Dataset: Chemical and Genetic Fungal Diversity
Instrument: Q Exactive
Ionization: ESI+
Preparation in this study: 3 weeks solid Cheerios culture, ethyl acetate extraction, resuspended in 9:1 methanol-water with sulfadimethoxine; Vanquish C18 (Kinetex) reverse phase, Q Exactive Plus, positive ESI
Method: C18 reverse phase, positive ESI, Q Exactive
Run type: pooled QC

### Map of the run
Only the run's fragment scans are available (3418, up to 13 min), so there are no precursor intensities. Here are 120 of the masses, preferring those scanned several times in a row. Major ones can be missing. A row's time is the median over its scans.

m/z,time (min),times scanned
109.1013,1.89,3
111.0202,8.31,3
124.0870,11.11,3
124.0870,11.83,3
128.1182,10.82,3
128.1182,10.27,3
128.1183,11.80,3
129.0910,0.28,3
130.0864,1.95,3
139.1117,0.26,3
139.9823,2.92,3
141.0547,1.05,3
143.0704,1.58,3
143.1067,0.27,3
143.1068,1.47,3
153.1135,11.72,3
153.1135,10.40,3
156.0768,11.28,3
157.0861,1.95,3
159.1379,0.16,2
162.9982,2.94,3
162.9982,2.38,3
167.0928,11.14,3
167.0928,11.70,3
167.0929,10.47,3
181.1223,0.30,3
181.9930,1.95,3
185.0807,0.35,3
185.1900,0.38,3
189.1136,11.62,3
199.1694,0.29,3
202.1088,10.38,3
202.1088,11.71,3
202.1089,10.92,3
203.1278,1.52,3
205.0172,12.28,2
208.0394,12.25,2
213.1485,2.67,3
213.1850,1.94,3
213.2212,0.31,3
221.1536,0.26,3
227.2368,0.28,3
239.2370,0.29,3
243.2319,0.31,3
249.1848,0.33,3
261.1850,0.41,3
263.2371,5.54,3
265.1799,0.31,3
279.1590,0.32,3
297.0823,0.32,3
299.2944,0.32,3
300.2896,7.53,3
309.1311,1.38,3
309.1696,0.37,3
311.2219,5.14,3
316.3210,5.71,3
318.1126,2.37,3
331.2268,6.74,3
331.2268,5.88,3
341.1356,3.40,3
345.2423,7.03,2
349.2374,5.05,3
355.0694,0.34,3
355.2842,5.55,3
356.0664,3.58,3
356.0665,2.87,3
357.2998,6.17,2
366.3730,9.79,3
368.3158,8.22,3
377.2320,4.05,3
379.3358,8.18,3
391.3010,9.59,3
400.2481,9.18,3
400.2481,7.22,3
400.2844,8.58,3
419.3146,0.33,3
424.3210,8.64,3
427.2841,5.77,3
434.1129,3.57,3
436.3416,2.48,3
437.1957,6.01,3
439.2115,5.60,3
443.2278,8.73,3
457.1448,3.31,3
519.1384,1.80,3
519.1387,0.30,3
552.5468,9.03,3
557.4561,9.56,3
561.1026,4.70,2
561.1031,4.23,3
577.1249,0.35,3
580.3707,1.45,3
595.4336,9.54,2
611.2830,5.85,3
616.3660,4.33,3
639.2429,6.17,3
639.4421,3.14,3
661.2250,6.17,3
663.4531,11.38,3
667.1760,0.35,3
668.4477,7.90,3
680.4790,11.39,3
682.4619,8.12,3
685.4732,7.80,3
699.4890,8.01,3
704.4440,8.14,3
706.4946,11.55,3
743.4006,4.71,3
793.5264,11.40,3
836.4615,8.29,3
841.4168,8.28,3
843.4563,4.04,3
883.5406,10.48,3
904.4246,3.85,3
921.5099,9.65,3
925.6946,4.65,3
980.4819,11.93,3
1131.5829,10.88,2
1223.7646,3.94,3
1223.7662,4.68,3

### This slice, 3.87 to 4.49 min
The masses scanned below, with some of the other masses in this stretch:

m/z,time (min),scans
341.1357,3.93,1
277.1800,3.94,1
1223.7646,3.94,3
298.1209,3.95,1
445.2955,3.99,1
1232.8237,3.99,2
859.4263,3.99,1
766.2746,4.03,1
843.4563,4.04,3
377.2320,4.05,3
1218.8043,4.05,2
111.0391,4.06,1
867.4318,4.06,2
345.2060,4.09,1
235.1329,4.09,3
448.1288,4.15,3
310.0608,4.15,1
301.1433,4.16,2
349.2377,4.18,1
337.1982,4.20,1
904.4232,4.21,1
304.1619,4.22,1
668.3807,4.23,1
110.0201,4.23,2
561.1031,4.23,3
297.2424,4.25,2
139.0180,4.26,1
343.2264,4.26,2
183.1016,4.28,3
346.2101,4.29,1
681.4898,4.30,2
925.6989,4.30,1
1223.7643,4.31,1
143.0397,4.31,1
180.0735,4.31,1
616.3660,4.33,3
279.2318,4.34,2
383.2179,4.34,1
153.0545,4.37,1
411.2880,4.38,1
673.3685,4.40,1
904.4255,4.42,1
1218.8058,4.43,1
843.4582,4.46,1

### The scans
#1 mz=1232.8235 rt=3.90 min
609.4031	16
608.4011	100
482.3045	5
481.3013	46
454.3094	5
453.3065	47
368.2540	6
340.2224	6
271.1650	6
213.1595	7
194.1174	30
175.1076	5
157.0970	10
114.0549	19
C62H110N11O14+; most likely C31H53N5O7 as [2M+NH4]+. No structure assigned. Likely class: Peptidomimetics. Another ion of the same compound would help confirm this.
Fragment ions: 368.2540 C19H34N3O4+ | 340.2224 C17H30N3O4+ | 271.1650 C13H23N2O4+ | 213.1595 C11H21N2O2+ | 194.1174 C11H16NO2+ | 175.1076 C7H15N2O3+ | 157.0970 C7H13N2O2+ | 114.0549 C5H8NO2+

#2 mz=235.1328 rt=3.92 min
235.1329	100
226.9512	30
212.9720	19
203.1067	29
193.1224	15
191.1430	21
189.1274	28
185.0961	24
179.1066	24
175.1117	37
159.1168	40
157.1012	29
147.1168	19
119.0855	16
C14H19O3+; most likely C14H18O3 as [M+H]+. No structure assigned. Likely class: Pyrans.
Candidates for C14H18O3 [M+H]+, with the chance of each: Phomenin B, CC=C(C)C=C(C)c1cc(OC)c(C)c(=O)o1: 28% | CC=C(C)C=C(C)c1oc(=O)cc(OC)c1C: 14% | CCC=C(C)C=Cc1cc(OC)c(C)c(=O)o1: 4% | not listed: 54%
Fragment ions: 235.1329 precursor | 203.1067 C13H15O2+ | 193.1224 C12H17O2+ | 191.1430 C13H19O+ | 189.1274 C13H17O+ | 185.0961 C13H13O+ | 179.1066 C11H15O2+ | 175.1117 C12H15O+ | 159.1168 C12H15+ | 157.1012 C12H13+ | 147.1168 C11H15+ | 119.0855 C9H11+

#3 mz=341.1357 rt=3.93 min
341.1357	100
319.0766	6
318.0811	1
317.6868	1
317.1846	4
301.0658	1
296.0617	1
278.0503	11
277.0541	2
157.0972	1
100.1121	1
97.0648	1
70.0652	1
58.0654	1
Ion formula C18H22NaO5+; adduct and structure open. Another ion of the same compound would help confirm this.

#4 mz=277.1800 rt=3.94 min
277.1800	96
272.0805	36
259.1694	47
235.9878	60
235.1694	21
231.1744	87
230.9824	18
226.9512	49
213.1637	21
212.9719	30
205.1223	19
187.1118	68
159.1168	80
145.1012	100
Ion formula C17H25O3+; adduct and structure open.
Fragment ions: 277.1800 precursor | 259.1694 C17H23O2+ | 235.1694 C15H23O2+ | 231.1744 C16H23O+ | 213.1637 C16H21+ | 205.1223 C13H17O2+ | 187.1118 C13H15O+ | 159.1168 C12H15+ | 145.1012 C11H13+

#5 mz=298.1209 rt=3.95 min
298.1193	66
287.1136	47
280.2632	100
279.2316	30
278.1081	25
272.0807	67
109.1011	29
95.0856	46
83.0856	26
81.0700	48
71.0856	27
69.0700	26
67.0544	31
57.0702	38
Small ions: 109.1011 C8H13+, 95.0856 C7H11+, 83.0856 C6H11+, 81.0700 C6H9+, 71.0856 C5H11+, 69.0700 C5H9+, 67.0544 C5H7+, 57.0702 C4H9+. No confident formula. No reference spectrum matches.

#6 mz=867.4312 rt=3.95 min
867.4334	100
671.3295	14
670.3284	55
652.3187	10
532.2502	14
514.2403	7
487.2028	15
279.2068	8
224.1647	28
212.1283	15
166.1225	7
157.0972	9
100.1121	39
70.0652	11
Small ions: 166.1225 C10H16NO+, 157.0972 C7H13N2O2+, 100.1121 C6H14N+, 70.0652 C4H8N+. Often a marker: 70.0652 (proline immonium); isomers are possible. No confident formula. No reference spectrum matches.

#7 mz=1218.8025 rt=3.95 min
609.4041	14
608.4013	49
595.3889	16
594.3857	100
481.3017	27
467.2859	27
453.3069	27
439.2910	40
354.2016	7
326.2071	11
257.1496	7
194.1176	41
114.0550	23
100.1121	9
Small ions: 114.0550 C5H8NO2+, 100.1121 C6H14N+. No confident formula. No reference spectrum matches.

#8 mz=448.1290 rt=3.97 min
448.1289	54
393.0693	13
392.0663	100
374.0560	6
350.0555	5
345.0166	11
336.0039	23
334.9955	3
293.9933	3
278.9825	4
Likely metal adduct ion.

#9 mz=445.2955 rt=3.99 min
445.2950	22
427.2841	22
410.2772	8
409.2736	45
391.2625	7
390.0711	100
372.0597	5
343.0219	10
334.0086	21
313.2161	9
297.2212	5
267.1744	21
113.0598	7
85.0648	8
C27H41O5+; most likely C27H40O5 as [M+H]+. No structure assigned. Much of the strong signal is not assigned to this ion.

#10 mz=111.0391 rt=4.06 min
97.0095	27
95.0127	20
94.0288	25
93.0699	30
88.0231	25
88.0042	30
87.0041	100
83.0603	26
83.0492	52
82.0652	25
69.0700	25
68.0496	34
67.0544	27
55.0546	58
No confident formula. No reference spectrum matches.

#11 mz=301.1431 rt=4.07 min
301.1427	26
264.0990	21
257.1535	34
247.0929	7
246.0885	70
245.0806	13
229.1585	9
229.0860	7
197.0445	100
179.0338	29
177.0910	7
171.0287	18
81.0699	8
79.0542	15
Best ion formula, uncertain: C18H21O4+.
Fragment ions: 301.1427 precursor | 257.1535 C17H21O2+ | 246.0885 C14H14O4+• | 245.0806 C14H13O4+ | 229.1585 C16H21O+ | 229.0860 C14H13O3+ | 179.0338 C9H7O4+ | 177.0910 C11H13O2+ | 81.0699 C6H9+ | 79.0542 C6H7+

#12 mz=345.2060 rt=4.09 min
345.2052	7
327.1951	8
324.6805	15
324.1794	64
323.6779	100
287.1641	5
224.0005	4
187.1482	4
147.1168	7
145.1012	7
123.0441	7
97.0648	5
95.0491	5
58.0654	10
Ion formula C21H29O4+; adduct and structure open. Much of the strong signal is not assigned to this ion.

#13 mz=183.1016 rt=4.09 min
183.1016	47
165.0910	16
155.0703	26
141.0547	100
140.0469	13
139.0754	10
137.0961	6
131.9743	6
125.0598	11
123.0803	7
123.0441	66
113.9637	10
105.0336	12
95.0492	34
C10H15O3+; most likely C10H14O3 as [M+H]+. No structure assigned. This scan alone may not settle the call.
Fragment ions: 183.1016 precursor | 165.0910 C10H13O2+ | 155.0703 C8H11O3+ | 141.0547 C7H9O3+ | 140.0469 C7H8O3+• | 139.0754 C8H11O2+ | 137.0961 C9H13O+ | 125.0598 C7H9O2+ | 123.0803 C8H11O+ | 123.0441 C7H7O2+ | 105.0336 C7H5O+ | 95.0492 C6H7O+

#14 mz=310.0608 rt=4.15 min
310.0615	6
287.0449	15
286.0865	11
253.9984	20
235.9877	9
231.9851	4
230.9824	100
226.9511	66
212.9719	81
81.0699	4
Likely inorganic or metal-containing ion.

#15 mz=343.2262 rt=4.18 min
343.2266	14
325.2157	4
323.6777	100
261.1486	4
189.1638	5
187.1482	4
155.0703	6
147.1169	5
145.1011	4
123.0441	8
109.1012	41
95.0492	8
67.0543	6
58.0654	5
Ion formula C22H31O3+; adduct and structure open. Much of the strong signal is not assigned to this ion.

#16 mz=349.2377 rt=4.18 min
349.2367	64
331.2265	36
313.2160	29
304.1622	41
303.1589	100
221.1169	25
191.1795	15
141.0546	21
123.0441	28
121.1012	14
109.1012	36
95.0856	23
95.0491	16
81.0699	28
C21H33O4+; most likely C21H32O4 as [M+H]+. No structure assigned. Likely class: Prenol lipids.
Fragment ions: 349.2367 precursor | 331.2265 C21H31O3+ | 313.2160 C21H29O2+ | 221.1169 C13H17O3+ | 191.1795 C14H23+ | 141.0546 C7H9O3+ | 123.0441 C7H7O2+ | 109.1012 C8H13+ | 95.0856 C7H11+ | 95.0491 C6H7O+ | 81.0699 C6H9+

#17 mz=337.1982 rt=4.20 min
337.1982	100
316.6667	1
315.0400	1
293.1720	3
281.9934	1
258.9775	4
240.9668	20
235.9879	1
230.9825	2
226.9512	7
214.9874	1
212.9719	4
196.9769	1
Best ion formula, uncertain: C15H25N6O3+. This scan alone may not settle the call.

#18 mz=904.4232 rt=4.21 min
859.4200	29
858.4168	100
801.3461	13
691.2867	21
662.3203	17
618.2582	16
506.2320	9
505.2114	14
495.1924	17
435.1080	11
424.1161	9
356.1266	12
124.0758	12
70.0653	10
Neutral losses: CH2O2 to 858.4168. Small ions: 124.0758 C7H10NO+, 70.0653 C4H8N+. No confident formula. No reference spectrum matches.

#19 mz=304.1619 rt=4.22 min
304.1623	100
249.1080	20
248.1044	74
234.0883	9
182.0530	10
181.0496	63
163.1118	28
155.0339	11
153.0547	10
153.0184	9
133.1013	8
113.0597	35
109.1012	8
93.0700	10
Small ions: 163.1118 C11H15O+, 153.0547 C8H9O3+, 133.1013 C10H13+, 113.0597 C6H9O2+, 109.1012 C8H13+, 93.0700 C7H9+. No confident formula. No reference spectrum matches.

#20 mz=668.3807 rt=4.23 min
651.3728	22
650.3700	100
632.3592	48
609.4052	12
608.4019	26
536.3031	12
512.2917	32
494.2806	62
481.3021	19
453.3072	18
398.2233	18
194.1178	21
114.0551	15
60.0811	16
Neutral losses: H2O to 650.3700, 2 H2O to 632.3592. Small ions: 114.0551 C5H8NO2+, 60.0811 C3H10N+. No confident formula. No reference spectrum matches.

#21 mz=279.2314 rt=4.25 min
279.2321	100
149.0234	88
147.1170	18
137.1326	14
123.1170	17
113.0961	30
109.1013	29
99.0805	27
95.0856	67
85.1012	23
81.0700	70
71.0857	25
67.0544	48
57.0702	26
FA 18:2;O, C18H32O3, [M+H-H2O]+ (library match).
Fragment ions: 279.2321 precursor | 147.1170 C11H15+ | 137.1326 C10H17+ | 123.1170 C9H15+ | 113.0961 C7H13O+ | 109.1013 C8H13+ | 99.0805 C6H11O+ | 95.0856 C7H11+ | 85.1012 C6H13+ | 81.0700 C6H9+ | 71.0857 C5H11+ | 67.0544 C5H7+ | 57.0702 C4H9+

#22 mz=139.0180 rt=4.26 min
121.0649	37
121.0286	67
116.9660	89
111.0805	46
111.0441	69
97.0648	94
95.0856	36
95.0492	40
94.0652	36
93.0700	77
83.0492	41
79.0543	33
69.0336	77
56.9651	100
Probably not a sample metabolite as such: calcium adduct ion, CaC4H7N2O+. This scan alone may not settle the call.

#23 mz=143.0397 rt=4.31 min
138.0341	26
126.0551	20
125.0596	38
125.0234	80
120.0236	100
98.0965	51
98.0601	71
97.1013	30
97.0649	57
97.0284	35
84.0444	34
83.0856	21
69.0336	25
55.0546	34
Small ions: 98.0601 C5H8NO+, 97.0649 C6H9O+, 84.0444 C4H6NO+, 69.0336 C4H5O+. Often a marker: 84.0444 (glutamate or glutamine fragment); isomers are possible. No confident formula. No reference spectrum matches.

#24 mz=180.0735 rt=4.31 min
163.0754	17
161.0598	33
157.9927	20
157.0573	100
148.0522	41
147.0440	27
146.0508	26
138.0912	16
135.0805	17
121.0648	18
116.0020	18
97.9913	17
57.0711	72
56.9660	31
Best ion formula, uncertain: C10H11O3+. What was isolated is the M+1 isotope of that ion.

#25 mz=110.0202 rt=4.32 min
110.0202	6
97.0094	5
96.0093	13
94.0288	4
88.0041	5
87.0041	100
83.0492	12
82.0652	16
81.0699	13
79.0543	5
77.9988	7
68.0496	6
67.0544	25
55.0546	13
No confident formula. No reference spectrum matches.

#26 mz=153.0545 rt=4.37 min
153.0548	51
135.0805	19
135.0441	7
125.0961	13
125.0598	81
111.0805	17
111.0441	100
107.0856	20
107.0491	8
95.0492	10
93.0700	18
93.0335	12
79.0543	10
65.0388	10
C8H9O3+; most likely C8H8O3 as [M+H]+. No structure assigned.
Fragment ions: 153.0548 precursor | 135.0441 C8H7O2+ | 125.0598 C7H9O2+ | 111.0441 C6H7O2+ | 107.0491 C7H7O+ | 95.0492 C6H7O+ | 93.0335 C6H5O+ | 79.0543 C6H7+ | 65.0388 C5H5+

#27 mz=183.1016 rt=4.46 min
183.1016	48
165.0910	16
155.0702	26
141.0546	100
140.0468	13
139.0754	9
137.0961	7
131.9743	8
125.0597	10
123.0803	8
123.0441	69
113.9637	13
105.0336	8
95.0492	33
C10H15O3+; most likely C10H14O3 as [M+H]+. No structure assigned. This scan alone may not settle the call.
Fragment ions: 183.1016 precursor | 165.0910 C10H13O2+ | 155.0702 C8H11O3+ | 141.0546 C7H9O3+ | 140.0468 C7H8O3+• | 139.0754 C8H11O2+ | 137.0961 C9H13O+ | 125.0597 C7H9O2+ | 123.0803 C8H11O+ | 123.0441 C7H7O2+ | 105.0336 C7H5O+ | 95.0492 C6H7O+

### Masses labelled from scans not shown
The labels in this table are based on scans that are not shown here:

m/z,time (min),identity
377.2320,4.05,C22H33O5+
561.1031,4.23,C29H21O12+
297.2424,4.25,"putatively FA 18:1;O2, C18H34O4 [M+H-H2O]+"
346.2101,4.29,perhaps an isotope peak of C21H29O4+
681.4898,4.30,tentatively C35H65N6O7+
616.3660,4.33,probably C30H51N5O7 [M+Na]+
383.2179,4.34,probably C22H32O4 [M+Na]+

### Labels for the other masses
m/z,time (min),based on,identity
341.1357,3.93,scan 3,probably C18H22NaO5+
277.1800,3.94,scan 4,C17H25O3+
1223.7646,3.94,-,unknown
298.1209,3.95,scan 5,unknown
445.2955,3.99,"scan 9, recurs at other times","probably C27H40O5 [M+H]+ (the spectrum may be mixed) (perhaps background, or a peak's tail)"
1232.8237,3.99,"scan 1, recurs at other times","probably C31H53N5O7 [2M+NH4]+ (perhaps background, or a peak's tail)"
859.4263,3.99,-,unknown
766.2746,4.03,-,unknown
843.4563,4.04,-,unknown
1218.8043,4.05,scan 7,unknown
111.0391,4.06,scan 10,unknown
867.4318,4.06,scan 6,unknown
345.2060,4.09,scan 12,probably C21H29O4+ (the spectrum may be mixed)
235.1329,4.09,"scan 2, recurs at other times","probably C14H18O3 [M+H]+ (perhaps background, or a peak's tail)"
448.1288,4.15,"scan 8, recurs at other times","probably a metal adduct ion (perhaps background, or a peak's tail)"
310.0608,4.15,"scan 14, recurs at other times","probably an inorganic or metal-containing ion (perhaps background, or a peak's tail)"
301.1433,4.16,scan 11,tentatively C18H21O4+
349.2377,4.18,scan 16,probably C21H32O4 [M+H]+
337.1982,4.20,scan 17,tentatively C15H25N6O3+
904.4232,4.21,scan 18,unknown
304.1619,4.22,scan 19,unknown
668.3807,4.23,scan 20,unknown
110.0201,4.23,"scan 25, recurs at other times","unknown (perhaps background, or a peak's tail)"
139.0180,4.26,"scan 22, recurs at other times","probably a calcium adduct ion (perhaps background, or a peak's tail)"
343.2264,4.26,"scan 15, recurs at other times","probably C22H31O3+ (the spectrum may be mixed) (perhaps background, or a peak's tail)"
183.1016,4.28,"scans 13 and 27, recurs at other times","probably C10H14O3 [M+H]+ (perhaps background, or a peak's tail)"
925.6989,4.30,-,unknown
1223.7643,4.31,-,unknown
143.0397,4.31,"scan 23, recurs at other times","unknown (perhaps background, or a peak's tail)"
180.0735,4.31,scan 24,perhaps an isotope peak of C10H11O3+
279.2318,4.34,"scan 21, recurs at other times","putatively FA 18:2;O, C18H32O3 [M+H-H2O]+ (perhaps background, or a peak's tail)"
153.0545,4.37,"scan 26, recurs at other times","probably C8H8O3 [M+H]+ (perhaps background, or a peak's tail)"
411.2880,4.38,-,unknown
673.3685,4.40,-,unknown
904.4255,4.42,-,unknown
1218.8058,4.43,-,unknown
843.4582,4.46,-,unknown